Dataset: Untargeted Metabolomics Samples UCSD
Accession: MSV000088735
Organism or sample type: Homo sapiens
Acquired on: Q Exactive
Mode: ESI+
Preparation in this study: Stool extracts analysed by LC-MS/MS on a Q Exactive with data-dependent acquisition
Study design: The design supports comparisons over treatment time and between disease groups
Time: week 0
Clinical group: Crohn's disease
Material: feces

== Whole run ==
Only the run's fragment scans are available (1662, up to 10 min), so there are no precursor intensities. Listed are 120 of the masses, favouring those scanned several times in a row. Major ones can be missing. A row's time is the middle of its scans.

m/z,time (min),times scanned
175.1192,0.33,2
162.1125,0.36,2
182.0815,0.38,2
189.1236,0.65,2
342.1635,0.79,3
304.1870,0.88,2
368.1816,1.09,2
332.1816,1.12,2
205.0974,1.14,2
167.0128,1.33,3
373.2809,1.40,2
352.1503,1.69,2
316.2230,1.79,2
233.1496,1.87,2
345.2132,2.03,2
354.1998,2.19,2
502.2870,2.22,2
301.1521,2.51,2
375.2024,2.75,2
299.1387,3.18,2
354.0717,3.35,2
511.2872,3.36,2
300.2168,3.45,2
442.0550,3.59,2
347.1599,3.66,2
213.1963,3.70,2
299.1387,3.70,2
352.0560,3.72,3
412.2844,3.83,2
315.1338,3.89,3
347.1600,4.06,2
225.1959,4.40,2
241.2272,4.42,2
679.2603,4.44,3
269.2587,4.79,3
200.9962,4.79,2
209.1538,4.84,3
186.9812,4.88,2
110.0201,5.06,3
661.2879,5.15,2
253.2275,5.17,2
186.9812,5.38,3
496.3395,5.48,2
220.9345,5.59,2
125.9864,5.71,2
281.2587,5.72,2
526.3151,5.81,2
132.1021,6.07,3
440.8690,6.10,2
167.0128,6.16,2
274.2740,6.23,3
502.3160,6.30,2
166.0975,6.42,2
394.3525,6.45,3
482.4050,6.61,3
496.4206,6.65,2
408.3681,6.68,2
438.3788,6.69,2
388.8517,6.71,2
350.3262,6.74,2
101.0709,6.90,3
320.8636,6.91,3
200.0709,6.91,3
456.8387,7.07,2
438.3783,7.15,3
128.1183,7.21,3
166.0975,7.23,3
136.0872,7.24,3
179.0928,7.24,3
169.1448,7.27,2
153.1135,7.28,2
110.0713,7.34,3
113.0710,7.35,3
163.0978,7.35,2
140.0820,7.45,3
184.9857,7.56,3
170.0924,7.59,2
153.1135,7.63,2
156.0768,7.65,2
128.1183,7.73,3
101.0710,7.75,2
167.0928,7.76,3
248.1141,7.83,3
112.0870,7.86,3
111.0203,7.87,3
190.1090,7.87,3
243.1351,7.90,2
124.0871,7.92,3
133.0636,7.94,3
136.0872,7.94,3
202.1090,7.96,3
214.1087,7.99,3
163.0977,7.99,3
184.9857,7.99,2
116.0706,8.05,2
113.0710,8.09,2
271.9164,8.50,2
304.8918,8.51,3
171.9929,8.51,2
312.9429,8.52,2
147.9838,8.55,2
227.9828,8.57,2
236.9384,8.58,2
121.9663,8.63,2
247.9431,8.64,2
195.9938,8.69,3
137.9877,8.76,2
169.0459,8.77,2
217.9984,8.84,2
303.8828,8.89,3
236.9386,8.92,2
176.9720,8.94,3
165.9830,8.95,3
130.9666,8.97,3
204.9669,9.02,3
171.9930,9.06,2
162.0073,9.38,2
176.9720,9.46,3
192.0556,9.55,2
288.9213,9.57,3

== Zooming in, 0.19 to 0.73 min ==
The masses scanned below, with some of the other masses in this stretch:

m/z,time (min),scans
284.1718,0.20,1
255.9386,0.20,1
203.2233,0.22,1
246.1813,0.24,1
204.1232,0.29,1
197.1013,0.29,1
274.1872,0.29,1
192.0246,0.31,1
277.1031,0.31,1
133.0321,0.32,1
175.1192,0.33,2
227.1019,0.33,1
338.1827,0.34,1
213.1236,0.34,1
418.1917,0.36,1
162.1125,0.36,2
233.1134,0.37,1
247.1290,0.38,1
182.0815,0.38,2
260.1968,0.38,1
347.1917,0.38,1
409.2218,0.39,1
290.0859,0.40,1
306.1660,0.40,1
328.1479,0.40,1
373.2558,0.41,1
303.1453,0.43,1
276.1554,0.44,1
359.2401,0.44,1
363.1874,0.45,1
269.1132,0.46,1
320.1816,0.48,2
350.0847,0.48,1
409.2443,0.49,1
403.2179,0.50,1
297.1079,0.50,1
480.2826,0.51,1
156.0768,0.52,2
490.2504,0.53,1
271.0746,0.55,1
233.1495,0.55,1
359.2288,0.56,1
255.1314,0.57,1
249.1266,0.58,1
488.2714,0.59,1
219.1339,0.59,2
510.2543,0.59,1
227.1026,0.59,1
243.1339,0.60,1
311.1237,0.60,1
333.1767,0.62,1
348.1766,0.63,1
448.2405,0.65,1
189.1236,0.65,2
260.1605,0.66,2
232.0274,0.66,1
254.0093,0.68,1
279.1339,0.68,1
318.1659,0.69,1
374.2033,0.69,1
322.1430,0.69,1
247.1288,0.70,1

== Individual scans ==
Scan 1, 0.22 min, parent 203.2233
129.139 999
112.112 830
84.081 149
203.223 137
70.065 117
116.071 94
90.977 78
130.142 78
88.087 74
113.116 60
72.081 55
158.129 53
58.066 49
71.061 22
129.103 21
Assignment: Spermine, C10H26N4, [M+H]+, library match (level 2). SMILES NCCCNCCCCNCCCN.
Assigned peaks: 58.066 C3H8N+ (loss of C7H19N3); 70.065 C4H8N+; 72.081 C4H10N+ (loss of C6H17N3); 84.081 C5H10N+; 129.139 C7H17N2+ from *CCCCNCCCN; 203.223 C10H27N4+ precursor

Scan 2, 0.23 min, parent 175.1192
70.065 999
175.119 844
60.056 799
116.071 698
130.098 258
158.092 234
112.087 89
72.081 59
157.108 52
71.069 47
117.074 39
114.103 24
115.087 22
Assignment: [M+H]+, C6H14N4O2, N=C(N)NCCCC(N)C(=O)O, Arginine [level 2].
Assigned peaks: 70.065 C4H8N+ (loss of C2H7N3O2); 72.081 C4H10N+ (loss of C2H5N3O2); 112.087 C5H10N3+ (loss of CH5NO2); 114.103 C5H12N3+ (loss of CH3NO2); 115.087 C5H11N2O+ (loss of CH4N2O); 116.071 C5H10NO2+ from *CCCC(N)C(=O)O; 130.098 C5H12N3O+ (loss of CH3NO); 157.108 C6H13N4O+ (loss of H2O); 158.092 C6H12N3O2+ (loss of NH3); 175.119 C6H15N4O2+ precursor

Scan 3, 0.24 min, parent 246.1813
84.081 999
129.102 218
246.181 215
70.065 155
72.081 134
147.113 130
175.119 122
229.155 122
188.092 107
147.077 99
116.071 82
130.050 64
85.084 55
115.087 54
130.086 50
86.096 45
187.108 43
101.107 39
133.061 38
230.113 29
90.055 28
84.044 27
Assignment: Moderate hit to Lysylvaline, C(=O)(NC(C(=O)O)C(C)C)C(N)CCCCN; C11H23N3O3 as [M+H]+. The formula is firmer than the structure.
Assigned peaks: 70.065 C4H8N+ (loss of C7H16N2O3); 72.081 C4H10N+ (loss of C7H14N2O3); 84.044 C4H6NO+ (loss of C7H18N2O2); 84.081 C5H10N+ (loss of C6H14N2O3); 86.096 C5H12N+ (loss of C6H12N2O3); 101.107 C5H13N2+ (loss of C6H11NO3); 116.071 C5H10NO2+ (loss of C6H14N2O); 129.102 C6H13N2O+ (loss of C5H11NO2); 130.086 C6H12NO2+ (loss of C5H12N2O); 147.113 C6H15N2O2+ (loss of C5H9NO); 187.108 C8H15N2O3+ (loss of C3H9N); 229.155 C11H21N2O3+ (loss of NH3); 246.181 C11H24N3O3+ precursor

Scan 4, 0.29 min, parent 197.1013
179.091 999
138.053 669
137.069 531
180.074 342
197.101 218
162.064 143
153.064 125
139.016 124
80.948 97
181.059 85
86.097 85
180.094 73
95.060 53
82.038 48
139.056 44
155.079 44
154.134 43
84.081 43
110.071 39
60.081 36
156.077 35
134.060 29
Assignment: Appears at about the same time as scan 2, and together they fit one molecule, C6H14N4O2, as [M+H]+ there and [M+Na]+ here. Arginine, C6H14N4O2, [M+Na]+, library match (level 2). SMILES NC(CCCNC(=N)N)C(=O)O.
Assigned peaks: 110.071 C5H8N3+; 137.069 C5H10N2NaO+ (loss of CH4N2O); 138.053 C5H9NNaO2+ (loss of CH5N3); 155.079 C5H12N2NaO2+ (loss of CH2N2); 156.077 C6H10N3O2+; 179.091 C6H12N4NaO+ (loss of H2O); 180.074 C6H11N3NaO2+ (loss of NH3); 197.101 C6H14N4NaO2+ precursor

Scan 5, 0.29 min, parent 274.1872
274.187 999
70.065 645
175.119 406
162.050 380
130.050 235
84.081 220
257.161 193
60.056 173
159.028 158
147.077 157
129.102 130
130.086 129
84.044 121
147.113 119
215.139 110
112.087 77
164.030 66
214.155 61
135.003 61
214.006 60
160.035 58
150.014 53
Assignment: Ion C11H24N5O3+, likely [M+H]+ of C11H23N5O3; structure open.
Ranked candidates for C11H23N5O3 [M+H]+: 24% Arg-Val, CC(C)C(NC(=O)C(N)CCCNC(=N)N)C(=O)O; 76% not listed
Assigned peaks: 70.065 C4H8N+; 84.044 C4H6NO+ (loss of C7H18N4O2); 84.081 C5H10N+ (loss of C6H14N4O3); 112.087 C5H10N3+ (loss of C6H14N2O3); 129.102 C6H13N2O+ (loss of C5H11N3O2); 130.050 C5H8NO3+ (loss of C6H16N4); 130.086 C6H12NO2+ (loss of C5H12N4O); 147.077 C5H11N2O3+ (loss of C6H13N3); 147.113 C6H15N2O2+ (loss of C5H9N3O); 175.119 C6H15N4O2+ (loss of C5H9NO); 214.155 C10H20N3O2+ (loss of CH4N2O); 215.139 C10H19N2O3+ (loss of CH5N3); 257.161 C11H21N4O3+ (loss of NH3); 274.187 C11H24N5O3+ precursor

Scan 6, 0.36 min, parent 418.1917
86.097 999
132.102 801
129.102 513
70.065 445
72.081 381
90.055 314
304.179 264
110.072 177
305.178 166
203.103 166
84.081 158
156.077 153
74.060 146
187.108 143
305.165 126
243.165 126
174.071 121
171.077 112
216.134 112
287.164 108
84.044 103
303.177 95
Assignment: Composition C15H32NO12+; not identified further. A better scan would help confirm this.

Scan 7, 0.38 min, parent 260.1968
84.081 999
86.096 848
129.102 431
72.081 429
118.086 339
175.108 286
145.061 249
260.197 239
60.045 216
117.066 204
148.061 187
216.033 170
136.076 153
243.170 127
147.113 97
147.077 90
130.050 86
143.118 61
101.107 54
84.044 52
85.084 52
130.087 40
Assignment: Level 3: C12H25N3O3 | [M+H]+ | Lysyl-Isoleucine or isomer | C(=O)(O)C(NC(=O)C(N)CCCCN)C(C)CC.
Assigned peaks: 72.081 C4H10N+ (loss of C8H16N2O3); 84.044 C4H6NO+ (loss of C8H20N2O2); 84.081 C5H10N+ (loss of C7H16N2O3); 86.096 C5H12N+ (loss of C7H14N2O3); 101.107 C5H13N2+ (loss of C7H13NO3); 118.086 C5H12NO2+ (loss of C7H14N2O); 129.102 C6H13N2O+ (loss of C6H13NO2); 130.050 C5H8NO3+ (loss of C7H18N2); 130.087 C6H12NO2+ (loss of C6H14N2O); 143.118 C7H15N2O+ (loss of C5H11NO2); 145.061 C5H9N2O3+ (loss of C7H17N); 147.077 C5H11N2O3+ (loss of C7H15N); 147.113 C6H15N2O2+ (loss of C6H11NO); 243.170 C12H23N2O3+ (loss of NH3); 260.197 C12H26N3O3+ precursor

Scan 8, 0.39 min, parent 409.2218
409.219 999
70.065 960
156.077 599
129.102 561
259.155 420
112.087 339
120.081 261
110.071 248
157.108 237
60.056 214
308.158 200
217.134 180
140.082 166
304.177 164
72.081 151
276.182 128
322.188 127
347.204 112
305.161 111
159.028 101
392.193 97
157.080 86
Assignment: Low-mass fragments fit 157.108 C6H13N4O+, 156.077 C6H10N3O2+, 140.082 C6H10N3O+, 129.102 C6H13N2O+, 120.081 C8H10N+, 112.087 C5H10N3+, 110.071 C5H8N3+, 72.081 C4H10N+, 70.065 C4H8N+. Often a marker: 120.081 (phenylalanine immonium), 110.071 (histidine immonium), 70.065 (proline immonium); isomers are possible.

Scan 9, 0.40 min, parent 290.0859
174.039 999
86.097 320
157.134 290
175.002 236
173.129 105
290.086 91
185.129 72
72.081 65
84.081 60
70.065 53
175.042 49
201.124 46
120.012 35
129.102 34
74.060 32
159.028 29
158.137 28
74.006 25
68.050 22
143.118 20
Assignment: Ion C10H13N5NaO4+, likely [M+Na]+ of C10H13N5O4; structure open.
Ranked candidates for C10H13N5O4 [M+Na]+: 35% 2'-Deoxyguanosine, N=c1nc(O)c2ncn(C3CC(O)C(CO)O3)c2[nH]1; 5% Nc1nc(=O)c2ncn(C3OC(CO)CC3O)c2[nH]1; 60% not listed
Assigned peaks: 70.065 C4H8N+; 72.081 C4H10N+; 84.081 C5H10N+; 174.039 C5H5N5NaO+ (loss of C5H8O3); 290.086 C10H13N5NaO4+ precursor

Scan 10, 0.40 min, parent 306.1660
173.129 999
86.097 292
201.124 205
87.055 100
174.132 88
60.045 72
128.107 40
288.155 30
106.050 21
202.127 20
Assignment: Ion C12H24N3O6+, likely [M+H]+ of C12H23N3O6; structure open. Class: Polypeptides.
Ranked candidates for C12H23N3O6 [M+H]+: 17% Ser-Leu-Ser, CC(C)CC(NC(=O)C(N)CO)C(=O)NC(CO)C(=O)O; 3% Leu-Ser-Ser, CC(C)CC(N)C(=O)NC(CO)C(=O)NC(CO)C(=O)O; 80% not listed
Assigned peaks: 60.045 C2H6NO+; 86.097 C5H12N+; 87.055 C3H7N2O+; 173.129 C8H17N2O2+ (loss of C4H7NO4); 201.124 C9H17N2O3+ (loss of C3H7NO3)

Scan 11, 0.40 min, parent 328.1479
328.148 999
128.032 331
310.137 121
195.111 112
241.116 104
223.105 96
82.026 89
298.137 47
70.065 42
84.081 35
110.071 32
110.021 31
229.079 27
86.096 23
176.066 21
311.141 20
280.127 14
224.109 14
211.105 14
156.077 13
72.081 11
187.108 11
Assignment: Appears at about the same time as scan 10, and the two masses fit one molecule, C12H23N3O6, as [M+H]+ there and [M+Na]+ here. So this ion is probably C12H23N3NaO6+.
Assigned peaks: 70.065 C4H8N+; 82.026 C2H5NNaO+; 84.081 C5H10N+; 86.096 C5H12N+; 110.021 C3H5NNaO2+; 110.071 C5H8N3+; 128.032 C3H7NNaO3+; 176.066 C5H10N3O4+ (loss of C7H13NaO2); 195.111 C8H16N2NaO2+ (loss of C4H7NO4); 211.105 C8H16N2NaO3+ (loss of C4H7NO3); 223.105 C9H16N2NaO3+ (loss of C3H7NO3); 229.079 C7H14N2NaO5+ (loss of C5H9NO); 241.116 C9H18N2NaO4+ (loss of C3H5NO2); 280.127 C11H19N3NaO4+ (loss of CH4O2); 298.137 C11H21N3NaO5+ (loss of CH2O); 310.137 C12H21N3NaO5+ (loss of H2O); 328.148 C12H23N3NaO6+ precursor

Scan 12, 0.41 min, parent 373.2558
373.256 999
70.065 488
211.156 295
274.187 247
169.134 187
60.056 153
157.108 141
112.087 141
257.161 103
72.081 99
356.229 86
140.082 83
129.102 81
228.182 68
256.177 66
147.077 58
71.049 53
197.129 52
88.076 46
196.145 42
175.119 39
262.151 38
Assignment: Ion C16H33N6O4+, likely [M+H]+ of C16H32N6O4; structure open.
Ranked candidates for C16H32N6O4 [M+H]+: 50% Arg-Val-Val, CC(C)C(NC(=O)C(NC(=O)C(N)CCCN=C(N)N)C(C)C)C(=O)O; 50% not listed
Assigned peaks: 70.065 C4H8N+; 71.049 C4H7O+; 72.081 C4H10N+; 88.076 C4H10NO+; 112.087 C5H10N3+; 129.102 C6H13N2O+; 140.082 C6H10N3O+; 147.077 C5H11N2O3+; 157.108 C6H13N4O+; 169.134 C9H17N2O+; 175.119 C6H15N4O2+ (loss of C10H18N2O2); 196.145 C10H18N3O+ (loss of C6H15N3O3); 197.129 C10H17N2O2+ (loss of C6H16N4O2); 211.156 C10H19N4O+ (loss of C6H14N2O3); 228.182 C10H22N5O+ (loss of C6H11NO3); 256.177 C11H22N5O2+ (loss of C5H11NO2); 257.161 C11H21N4O3+ (loss of C5H12N2O); 262.151 C9H20N5O4+ (loss of C7H13N); 274.187 C11H24N5O3+ (loss of C5H9NO); 356.229 C16H30N5O4+ (loss of NH3); 373.256 C16H33N6O4+ precursor

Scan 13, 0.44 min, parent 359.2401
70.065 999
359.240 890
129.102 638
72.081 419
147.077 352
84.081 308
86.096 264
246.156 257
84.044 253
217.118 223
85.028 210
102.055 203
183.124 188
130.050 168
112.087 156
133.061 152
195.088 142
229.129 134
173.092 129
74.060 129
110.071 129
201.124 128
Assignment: Ion C15H31N6O4+; neutral C15H30N6O4, RDBE 4; structure open.
Assigned peaks: 70.065 C4H8N+; 72.081 C4H10N+; 74.060 C3H8NO+; 84.044 C4H6NO+; 84.081 C5H10N+; 85.028 C4H5O2+; 86.096 C5H12N+; 102.055 C4H8NO2+; 110.071 C5H8N3+; 112.087 C5H10N3+; 129.102 C6H13N2O+; 130.050 C5H8NO3+; 133.061 C4H9N2O3+; 147.077 C5H11N2O3+; 173.092 C7H13N2O3+ (loss of C8H18N4O); 183.124 C8H15N4O+ (loss of C7H16N2O3); 195.088 C8H11N4O2+; 201.124 C9H17N2O3+ (loss of C6H14N4O); 217.118 C9H17N2O4+ (loss of C6H14N4); 229.129 C9H17N4O3+ (loss of C6H14N2O); 246.156 C9H20N5O3+ (loss of C6H11NO); 359.240 C15H31N6O4+ precursor

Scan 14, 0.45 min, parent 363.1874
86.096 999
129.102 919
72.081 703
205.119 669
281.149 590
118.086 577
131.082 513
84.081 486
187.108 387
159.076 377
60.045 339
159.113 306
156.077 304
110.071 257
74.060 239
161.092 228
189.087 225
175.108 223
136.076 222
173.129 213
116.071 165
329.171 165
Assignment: Ion C14H27N4O7+, likely [M+H]+ of C14H26N4O7; structure open.
Assigned peaks: 60.045 C2H6NO+; 72.081 C4H10N+; 74.060 C3H8NO+; 84.081 C5H10N+; 86.096 C5H12N+; 110.071 C5H8N3+; 116.071 C5H10NO2+; 118.086 C5H12NO2+; 129.102 C6H13N2O+; 131.082 C5H11N2O2+; 136.076 C8H10NO+; 156.077 C6H10N3O2+; 159.076 C6H11N2O3+; 159.113 C7H15N2O2+; 161.092 C6H13N2O3+; 173.129 C8H17N2O2+ (loss of C6H10N2O5); 175.108 C7H15N2O3+ (loss of C7H12N2O4); 187.108 C8H15N2O3+ (loss of C6H12N2O4); 189.087 C7H13N2O4+ (loss of C7H14N2O3); 205.119 C8H17N2O4+ (loss of C6H10N2O3)

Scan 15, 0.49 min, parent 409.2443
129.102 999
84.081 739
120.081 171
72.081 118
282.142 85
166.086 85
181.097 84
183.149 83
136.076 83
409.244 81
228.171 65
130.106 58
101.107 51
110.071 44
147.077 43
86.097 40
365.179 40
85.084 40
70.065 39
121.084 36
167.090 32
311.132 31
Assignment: Tentatively Val-Lys-Tyr, CC(C)C(N)C(=O)NC(CCCCN)C(=O)NC(Cc1ccc(O)cc1)C(=O)O or a related isomer (C20H32N4O5, [M+H]+).
Ranked candidates for C20H32N4O5 [M+H]+: 36% Val-Lys-Tyr, CC(C)C(N)C(=O)NC(CCCCN)C(=O)NC(Cc1ccc(O)cc1)C(=O)O; 4% Val-Tyr-Lys, CC(C)C(N)C(=O)NC(Cc1ccc(O)cc1)C(=O)NC(CCCCN)C(=O)O; 60% not listed
Assigned peaks: 72.081 C4H10N+; 84.081 C5H10N+; 86.097 C5H12N+; 101.107 C5H13N2+; 110.071 C5H8N3+; 120.081 C8H10N+; 129.102 C6H13N2O+; 136.076 C8H10NO+; 147.077 C5H11N2O3+; 166.086 C9H12NO2+; 181.097 C9H13N2O2+; 183.149 C10H19N2O+; 228.171 C11H22N3O2+ (loss of C9H11NO3); 409.244 C20H33N4O5+ precursor

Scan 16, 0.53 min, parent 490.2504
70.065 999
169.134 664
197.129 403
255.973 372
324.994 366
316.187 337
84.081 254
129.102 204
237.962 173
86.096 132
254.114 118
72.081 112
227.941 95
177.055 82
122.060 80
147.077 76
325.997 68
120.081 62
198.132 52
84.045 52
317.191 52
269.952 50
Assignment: Best ion formula, uncertain: C20H36N5O9+.
Assigned peaks: 70.065 C4H8N+; 72.081 C4H10N+; 84.045 C4H6NO+; 84.081 C5H10N+; 86.096 C5H12N+; 120.081 C8H10N+; 122.060 C7H8NO+; 129.102 C6H13N2O+; 147.077 C5H11N2O3+; 169.134 C9H17N2O+; 177.055 C10H9O3+; 197.129 C10H17N2O2+; 254.114 C11H16N3O4+; 316.187 C14H26N3O5+ (loss of C6H10N2O4)

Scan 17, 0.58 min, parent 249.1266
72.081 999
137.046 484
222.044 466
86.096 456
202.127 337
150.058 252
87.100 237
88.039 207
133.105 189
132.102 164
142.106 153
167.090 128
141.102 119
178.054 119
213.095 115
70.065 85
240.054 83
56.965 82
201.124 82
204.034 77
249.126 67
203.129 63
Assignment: Ion C10H21N2O3S+, likely [M+H]+ of C10H20N2O3S; structure open.
Ranked candidates for C10H20N2O3S [M+H]+: 29% CSCCC(NC(=O)C(N)C(C)C)C(=O)O; 71% not listed
Assigned peaks: 70.065 C4H8N+ (loss of C6H13NO3S); 72.081 C4H10N+ (loss of C6H11NO3S); 86.096 C5H12N+ (loss of C5H9NO3S); 88.039 C3H6NO2+ (loss of C7H15NOS); 132.102 C6H14NO2+ (loss of C4H7NOS); 133.105 C7H17S+ (loss of C3H4N2O3); 141.102 C7H13N2O+ (loss of C3H8O2S); 150.058 C5H12NO2S+ (loss of C5H9NO); 178.054 C6H12NO3S+ (loss of C4H9N); 201.124 C9H17N2O3+ (loss of CH4S); 249.126 C10H21N2O3S+ precursor

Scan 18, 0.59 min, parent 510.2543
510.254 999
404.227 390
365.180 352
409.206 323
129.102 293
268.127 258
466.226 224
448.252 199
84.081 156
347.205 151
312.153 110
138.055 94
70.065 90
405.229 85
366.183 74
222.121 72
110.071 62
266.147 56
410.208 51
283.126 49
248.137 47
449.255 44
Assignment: Ion C21H37N5NaO8+, likely [M+Na]+ of C21H37N5O8; structure open.
Assigned peaks: 70.065 C4H8N+; 84.081 C5H10N+; 110.071 C5H8N3+; 129.102 C6H13N2O+; 138.055 C7H8NO2+; 222.121 C9H17N3NaO2+; 266.147 C11H21N3NaO3+; 268.127 C10H19N3NaO4+; 283.126 C11H20N2NaO5+; 312.153 C12H23N3NaO5+ (loss of C9H14N2O3); 365.180 C15H26N4NaO5+ (loss of C6H11NO3); 409.206 C17H30N4NaO6+ (loss of C4H7NO2); 448.252 C20H35N5NaO5+ (loss of CH2O3); 510.254 C21H37N5NaO8+ precursor

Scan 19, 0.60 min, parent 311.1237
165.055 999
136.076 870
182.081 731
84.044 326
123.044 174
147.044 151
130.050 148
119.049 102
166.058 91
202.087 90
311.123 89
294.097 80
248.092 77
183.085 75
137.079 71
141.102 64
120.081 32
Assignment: [M+H]+ of Glutamyltyrosine (C14H18N2O6); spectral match. C(CC(O)=NC(Cc1ccc(O)cc1)C(=O)O)C(N)C(=O)O.
Assigned peaks: 84.044 C4H6NO+; 119.049 C8H7O+ (loss of C6H12N2O5); 123.044 C7H7O2+ (loss of C7H12N2O4); 130.050 C5H8NO3+ (loss of C9H11NO3); 136.076 C8H10NO+ tyrosine immonium; 147.044 C9H7O2+ (loss of C5H12N2O4); 165.055 C9H9O3+ from *C(Cc1ccc(O)cc1)C(=O)O; 182.081 C9H12NO3+ (loss of C5H7NO3); 202.087 C12H12NO2+ (loss of C2H7NO4); 248.092 C13H14NO4+ (loss of CH5NO2); 294.097 C14H16NO6+ (loss of NH3); 311.123 C14H19N2O6+ precursor

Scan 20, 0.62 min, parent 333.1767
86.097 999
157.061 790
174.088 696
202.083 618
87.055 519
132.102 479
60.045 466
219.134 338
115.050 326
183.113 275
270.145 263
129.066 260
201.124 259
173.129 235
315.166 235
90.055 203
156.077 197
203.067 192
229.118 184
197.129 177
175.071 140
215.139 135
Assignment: Ion C13H25N4O6+, likely [M+H]+ of C13H24N4O6; structure open.
Ranked candidates for C13H24N4O6 [M+H]+: 21% Asn-Ser-Leu, CC(C)CC(NC(=O)C(CO)NC(=O)C(N)CC(N)=O)C(=O)O; 79% not listed
Assigned peaks: 60.045 C2H6NO+; 86.097 C5H12N+; 87.055 C3H7N2O+; 90.055 C3H8NO2+; 115.050 C4H7N2O2+; 129.066 C5H9N2O2+; 132.102 C6H14NO2+; 156.077 C6H10N3O2+ (loss of C7H15NO4); 157.061 C6H9N2O3+ (loss of C7H16N2O3); 173.129 C8H17N2O2+ (loss of C5H8N2O4); 174.088 C6H12N3O3+ (loss of C7H13NO3); 175.071 C6H11N2O4+ (loss of C7H14N2O2); 183.113 C9H15N2O2+ (loss of C4H10N2O4); 197.129 C10H17N2O2+ (loss of C3H8N2O4); 201.124 C9H17N2O3+ (loss of C4H8N2O3); 202.083 C7H12N3O4+ (loss of C6H13NO2); 203.067 C7H11N2O5+ (loss of C6H14N2O); 215.139 C10H19N2O3+ (loss of C3H6N2O3); 219.134 C9H19N2O4+ (loss of C4H6N2O2); 229.118 C10H17N2O4+ (loss of C3H8N2O2); 270.145 C12H20N3O4+ (loss of CH5NO2); 315.166 C13H23N4O5+ (loss of H2O)

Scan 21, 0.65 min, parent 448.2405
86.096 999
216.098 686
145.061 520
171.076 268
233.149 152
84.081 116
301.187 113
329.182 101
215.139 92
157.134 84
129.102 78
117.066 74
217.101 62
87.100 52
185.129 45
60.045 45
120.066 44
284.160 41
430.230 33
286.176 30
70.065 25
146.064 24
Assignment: Ion C18H34N5O8+, likely [M+H]+ of C18H33N5O8; structure open.
Assigned peaks: 60.045 C2H6NO+; 84.081 C5H10N+; 86.096 C5H12N+; 117.066 C4H9N2O2+; 120.066 C4H10NO3+; 129.102 C6H13N2O+; 145.061 C5H9N2O3+; 157.134 C8H17N2O+; 171.076 C7H11N2O3+; 185.129 C9H17N2O2+; 215.139 C10H19N2O3+; 216.098 C8H14N3O4+; 233.149 C10H21N2O4+; 284.160 C13H22N3O4+ (loss of C5H12N2O4); 301.187 C13H25N4O4+ (loss of C5H9NO4); 329.182 C14H25N4O5+ (loss of C4H9NO3)

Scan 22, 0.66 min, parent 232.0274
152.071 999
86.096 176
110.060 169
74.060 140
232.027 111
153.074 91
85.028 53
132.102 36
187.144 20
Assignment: Composition C8H10NO5S+; not identified further.
Assigned peaks: 85.028 C4H5O2+ (loss of C4H5NO3S); 110.060 C6H8NO+ (loss of C2H2O4S); 152.071 C8H10NO2+ (loss of SO3); 232.027 C8H10NO5S+ precursor

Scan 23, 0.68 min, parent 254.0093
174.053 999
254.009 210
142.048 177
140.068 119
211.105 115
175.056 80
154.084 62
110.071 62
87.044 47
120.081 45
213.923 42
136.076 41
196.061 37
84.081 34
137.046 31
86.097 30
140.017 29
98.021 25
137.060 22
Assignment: Likely Paracetamol sulfate, CC(=O)Nc1ccc(OS(=O)(=O)O)cc1 (C8H9NO5S, [M+Na]+). Class: Organic sulfuric acids and derivatives.
Ranked candidates for C8H9NO5S [M+Na]+: 72% Paracetamol sulfate, CC(=O)Nc1ccc(OS(=O)(=O)O)cc1; 7% Captan SO3, O=C1N=C(OS(=O)(=O)O)C2CC=CCC12; 21% not listed
Assigned peaks: 87.044 C4H7O2+ (loss of C4H2NNaO3S); 174.053 C8H9NNaO2+ (loss of SO3); 254.009 C8H9NNaO5S+ precursor

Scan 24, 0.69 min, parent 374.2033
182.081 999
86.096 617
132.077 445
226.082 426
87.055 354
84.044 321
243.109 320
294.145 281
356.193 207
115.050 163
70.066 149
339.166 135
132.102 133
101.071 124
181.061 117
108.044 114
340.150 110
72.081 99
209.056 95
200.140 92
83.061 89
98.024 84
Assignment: Ion C15H28N5O6+, likely [M+H]+ of C15H27N5O6; structure open.
Ranked candidates for C15H27N5O6 [M+H]+: 8% Asn-Gln-Ile, CCC(C)C(NC(=O)C(CCC(N)=O)NC(=O)C(N)CC(N)=O)C(=O)O; 7% Asn-Gln-Leu, CC(C)CC(NC(=O)C(CCC(N)=O)NC(=O)C(N)CC(N)=O)C(=O)O; 85% not listed
Assigned peaks: 70.066 C4H8N+; 72.081 C4H10N+; 83.061 C4H7N2+; 84.044 C4H6NO+; 86.096 C5H12N+; 87.055 C3H7N2O+; 98.024 C4H4NO2+; 101.071 C4H9N2O+; 108.044 C6H6NO+; 115.050 C4H7N2O2+; 132.077 C4H10N3O2+; 132.102 C6H14NO2+; 181.061 C8H9N2O3+ (loss of C7H19N3O3); 182.081 C9H12NO3+ (loss of C6H16N4O3); 200.140 C9H18N3O2+ (loss of C6H10N2O4); 226.082 C9H12N3O4+ (loss of C6H16N2O2); 243.109 C9H15N4O4+ (loss of C6H13NO2); 294.145 C14H20N3O4+; 339.166 C15H23N4O5+ (loss of H2O + NH3); 356.193 C15H26N5O5+ (loss of H2O)

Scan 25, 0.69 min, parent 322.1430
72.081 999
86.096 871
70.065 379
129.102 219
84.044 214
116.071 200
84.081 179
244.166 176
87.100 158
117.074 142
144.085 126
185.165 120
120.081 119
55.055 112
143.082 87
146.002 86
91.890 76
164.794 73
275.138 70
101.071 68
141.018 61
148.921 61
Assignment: Best ion formula, uncertain: C12H24N3O5S+.
Assigned peaks: 55.055 C4H7+; 70.065 C4H8N+; 72.081 C4H10N+; 84.044 C4H6NO+; 84.081 C5H10N+; 86.096 C5H12N+; 101.071 C4H9N2O+; 116.071 C5H10NO2+; 117.074 C6H13S+; 120.081 C8H10N+; 129.102 C6H13N2O+ (loss of C6H11NO4S); 141.018 C6H5O4+; 143.082 C6H11N2O2+ (loss of C6H13NO3S); 144.085 C7H14NS+ (loss of C5H10N2O5); 146.002 C3H4N3O2S+ (loss of C9H20O3); 185.165 C10H21N2O+ (loss of C2H3NO4S); 244.166 C11H22N3O3+ (loss of CH2O2S)

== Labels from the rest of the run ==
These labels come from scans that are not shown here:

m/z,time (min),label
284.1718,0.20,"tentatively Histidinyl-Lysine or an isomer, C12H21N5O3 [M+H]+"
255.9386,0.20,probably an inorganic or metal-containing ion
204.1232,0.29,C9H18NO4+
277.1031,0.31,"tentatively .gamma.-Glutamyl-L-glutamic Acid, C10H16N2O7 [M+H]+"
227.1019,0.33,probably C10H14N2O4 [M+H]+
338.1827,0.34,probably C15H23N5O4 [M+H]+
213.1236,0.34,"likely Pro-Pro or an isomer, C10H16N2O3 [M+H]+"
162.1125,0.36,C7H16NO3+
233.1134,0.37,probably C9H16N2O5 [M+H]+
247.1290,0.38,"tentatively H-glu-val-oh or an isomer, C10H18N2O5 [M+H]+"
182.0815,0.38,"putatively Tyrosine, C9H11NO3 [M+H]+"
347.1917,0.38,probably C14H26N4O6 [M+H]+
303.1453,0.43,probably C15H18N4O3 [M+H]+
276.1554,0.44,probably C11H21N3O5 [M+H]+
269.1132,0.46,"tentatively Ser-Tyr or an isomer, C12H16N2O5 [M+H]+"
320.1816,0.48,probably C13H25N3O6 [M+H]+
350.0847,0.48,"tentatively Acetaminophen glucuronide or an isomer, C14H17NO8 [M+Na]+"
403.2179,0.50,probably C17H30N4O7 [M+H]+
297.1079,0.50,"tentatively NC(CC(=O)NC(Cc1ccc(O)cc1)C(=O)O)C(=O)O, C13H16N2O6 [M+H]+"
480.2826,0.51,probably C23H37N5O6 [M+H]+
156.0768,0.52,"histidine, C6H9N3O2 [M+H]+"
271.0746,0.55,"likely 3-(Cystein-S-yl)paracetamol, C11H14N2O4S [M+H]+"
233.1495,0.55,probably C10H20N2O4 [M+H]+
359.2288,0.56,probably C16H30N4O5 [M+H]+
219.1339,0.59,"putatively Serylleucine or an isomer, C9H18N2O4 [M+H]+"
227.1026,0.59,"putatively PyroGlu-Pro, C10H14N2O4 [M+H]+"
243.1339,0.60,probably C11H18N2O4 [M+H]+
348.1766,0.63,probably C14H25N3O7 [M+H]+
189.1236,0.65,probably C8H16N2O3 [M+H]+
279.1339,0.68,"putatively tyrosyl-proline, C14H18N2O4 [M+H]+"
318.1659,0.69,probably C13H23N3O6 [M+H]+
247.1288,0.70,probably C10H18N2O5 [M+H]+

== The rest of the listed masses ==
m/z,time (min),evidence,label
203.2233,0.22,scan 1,"putatively Spermine, C10H26N4 [M+H]+"
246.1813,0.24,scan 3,"tentatively Lysylvaline or an isomer, C11H23N3O3 [M+H]+"
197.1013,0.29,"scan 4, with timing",probably [M+Na]+ of the molecule that gives 175.1192 (putatively Arginine)
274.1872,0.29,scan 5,probably C11H23N5O3 [M+H]+
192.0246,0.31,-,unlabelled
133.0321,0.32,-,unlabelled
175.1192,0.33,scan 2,"putatively Arginine, C6H14N4O2 [M+H]+"
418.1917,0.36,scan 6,probably C15H32NO12+
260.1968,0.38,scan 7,"tentatively Lysyl-Isoleucine or an isomer, C12H25N3O3 [M+H]+"
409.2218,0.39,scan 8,unlabelled
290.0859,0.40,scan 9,probably C10H13N5O4 [M+Na]+
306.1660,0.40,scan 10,probably C12H23N3O6 [M+H]+
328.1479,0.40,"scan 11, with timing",probably [M+Na]+ of the molecule that gives 306.1660 (C12H23N3O6)
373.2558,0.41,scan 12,probably C16H32N6O4 [M+H]+
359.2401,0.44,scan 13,C15H31N6O4+
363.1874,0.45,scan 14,probably C14H26N4O7 [M+H]+
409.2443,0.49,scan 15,"tentatively Val-Lys-Tyr or an isomer, C20H32N4O5 [M+H]+"
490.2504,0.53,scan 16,tentatively C20H36N5O9+
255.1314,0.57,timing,probably [M+Na]+ of the molecule that gives 233.1495 (C10H20N2O4)
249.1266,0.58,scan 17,probably C10H20N2O3S [M+H]+
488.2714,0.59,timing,probably [M+H]+ of the molecule that gives 510.2543 (C21H37N5O8)
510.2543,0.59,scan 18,probably C21H37N5O8 [M+Na]+
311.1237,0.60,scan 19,"putatively Glutamyltyrosine, C14H18N2O6 [M+H]+"
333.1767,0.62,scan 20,probably C13H24N4O6 [M+H]+
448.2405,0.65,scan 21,probably C18H33N5O8 [M+H]+
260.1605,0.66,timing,probably [M+NH4]+ of the molecule that gives 243.1339 (C11H18N2O4)
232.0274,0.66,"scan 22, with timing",probably [M+H]+ of the molecule that gives 254.0093 (likely Paracetamol sulfate)
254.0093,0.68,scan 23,"likely Paracetamol sulfate, C8H9NO5S [M+Na]+"
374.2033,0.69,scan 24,probably C15H27N5O6 [M+H]+
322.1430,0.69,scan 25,tentatively C12H24N3O5S+

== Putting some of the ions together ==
- At 0.33 min, 2 masses probably come from one molecule, putatively Arginine (C6H14N4O2): 175.1192 [M+H]+ and 197.1013 [M+Na]+.
- At 0.40 min, 2 masses probably come from one molecule, C12H23N3O6: 306.1660 [M+H]+ and 328.1479 [M+Na]+.
- At 0.55 min, 2 masses probably come from one molecule, C10H20N2O4: 233.1495 [M+H]+ and 255.1314 [M+Na]+.
- At 0.59 min, 2 masses probably come from one molecule, C21H37N5O8: 510.2543 [M+Na]+ and 488.2714 [M+H]+.
- At 0.60 min, 2 masses probably come from one molecule, C11H18N2O4: 243.1339 [M+H]+ and 260.1605 [M+NH4]+.
- At 0.68 min, 2 masses probably come from one molecule, likely Paracetamol sulfate (C8H9NO5S): 254.0093 [M+Na]+ and 232.0274 [M+H]+.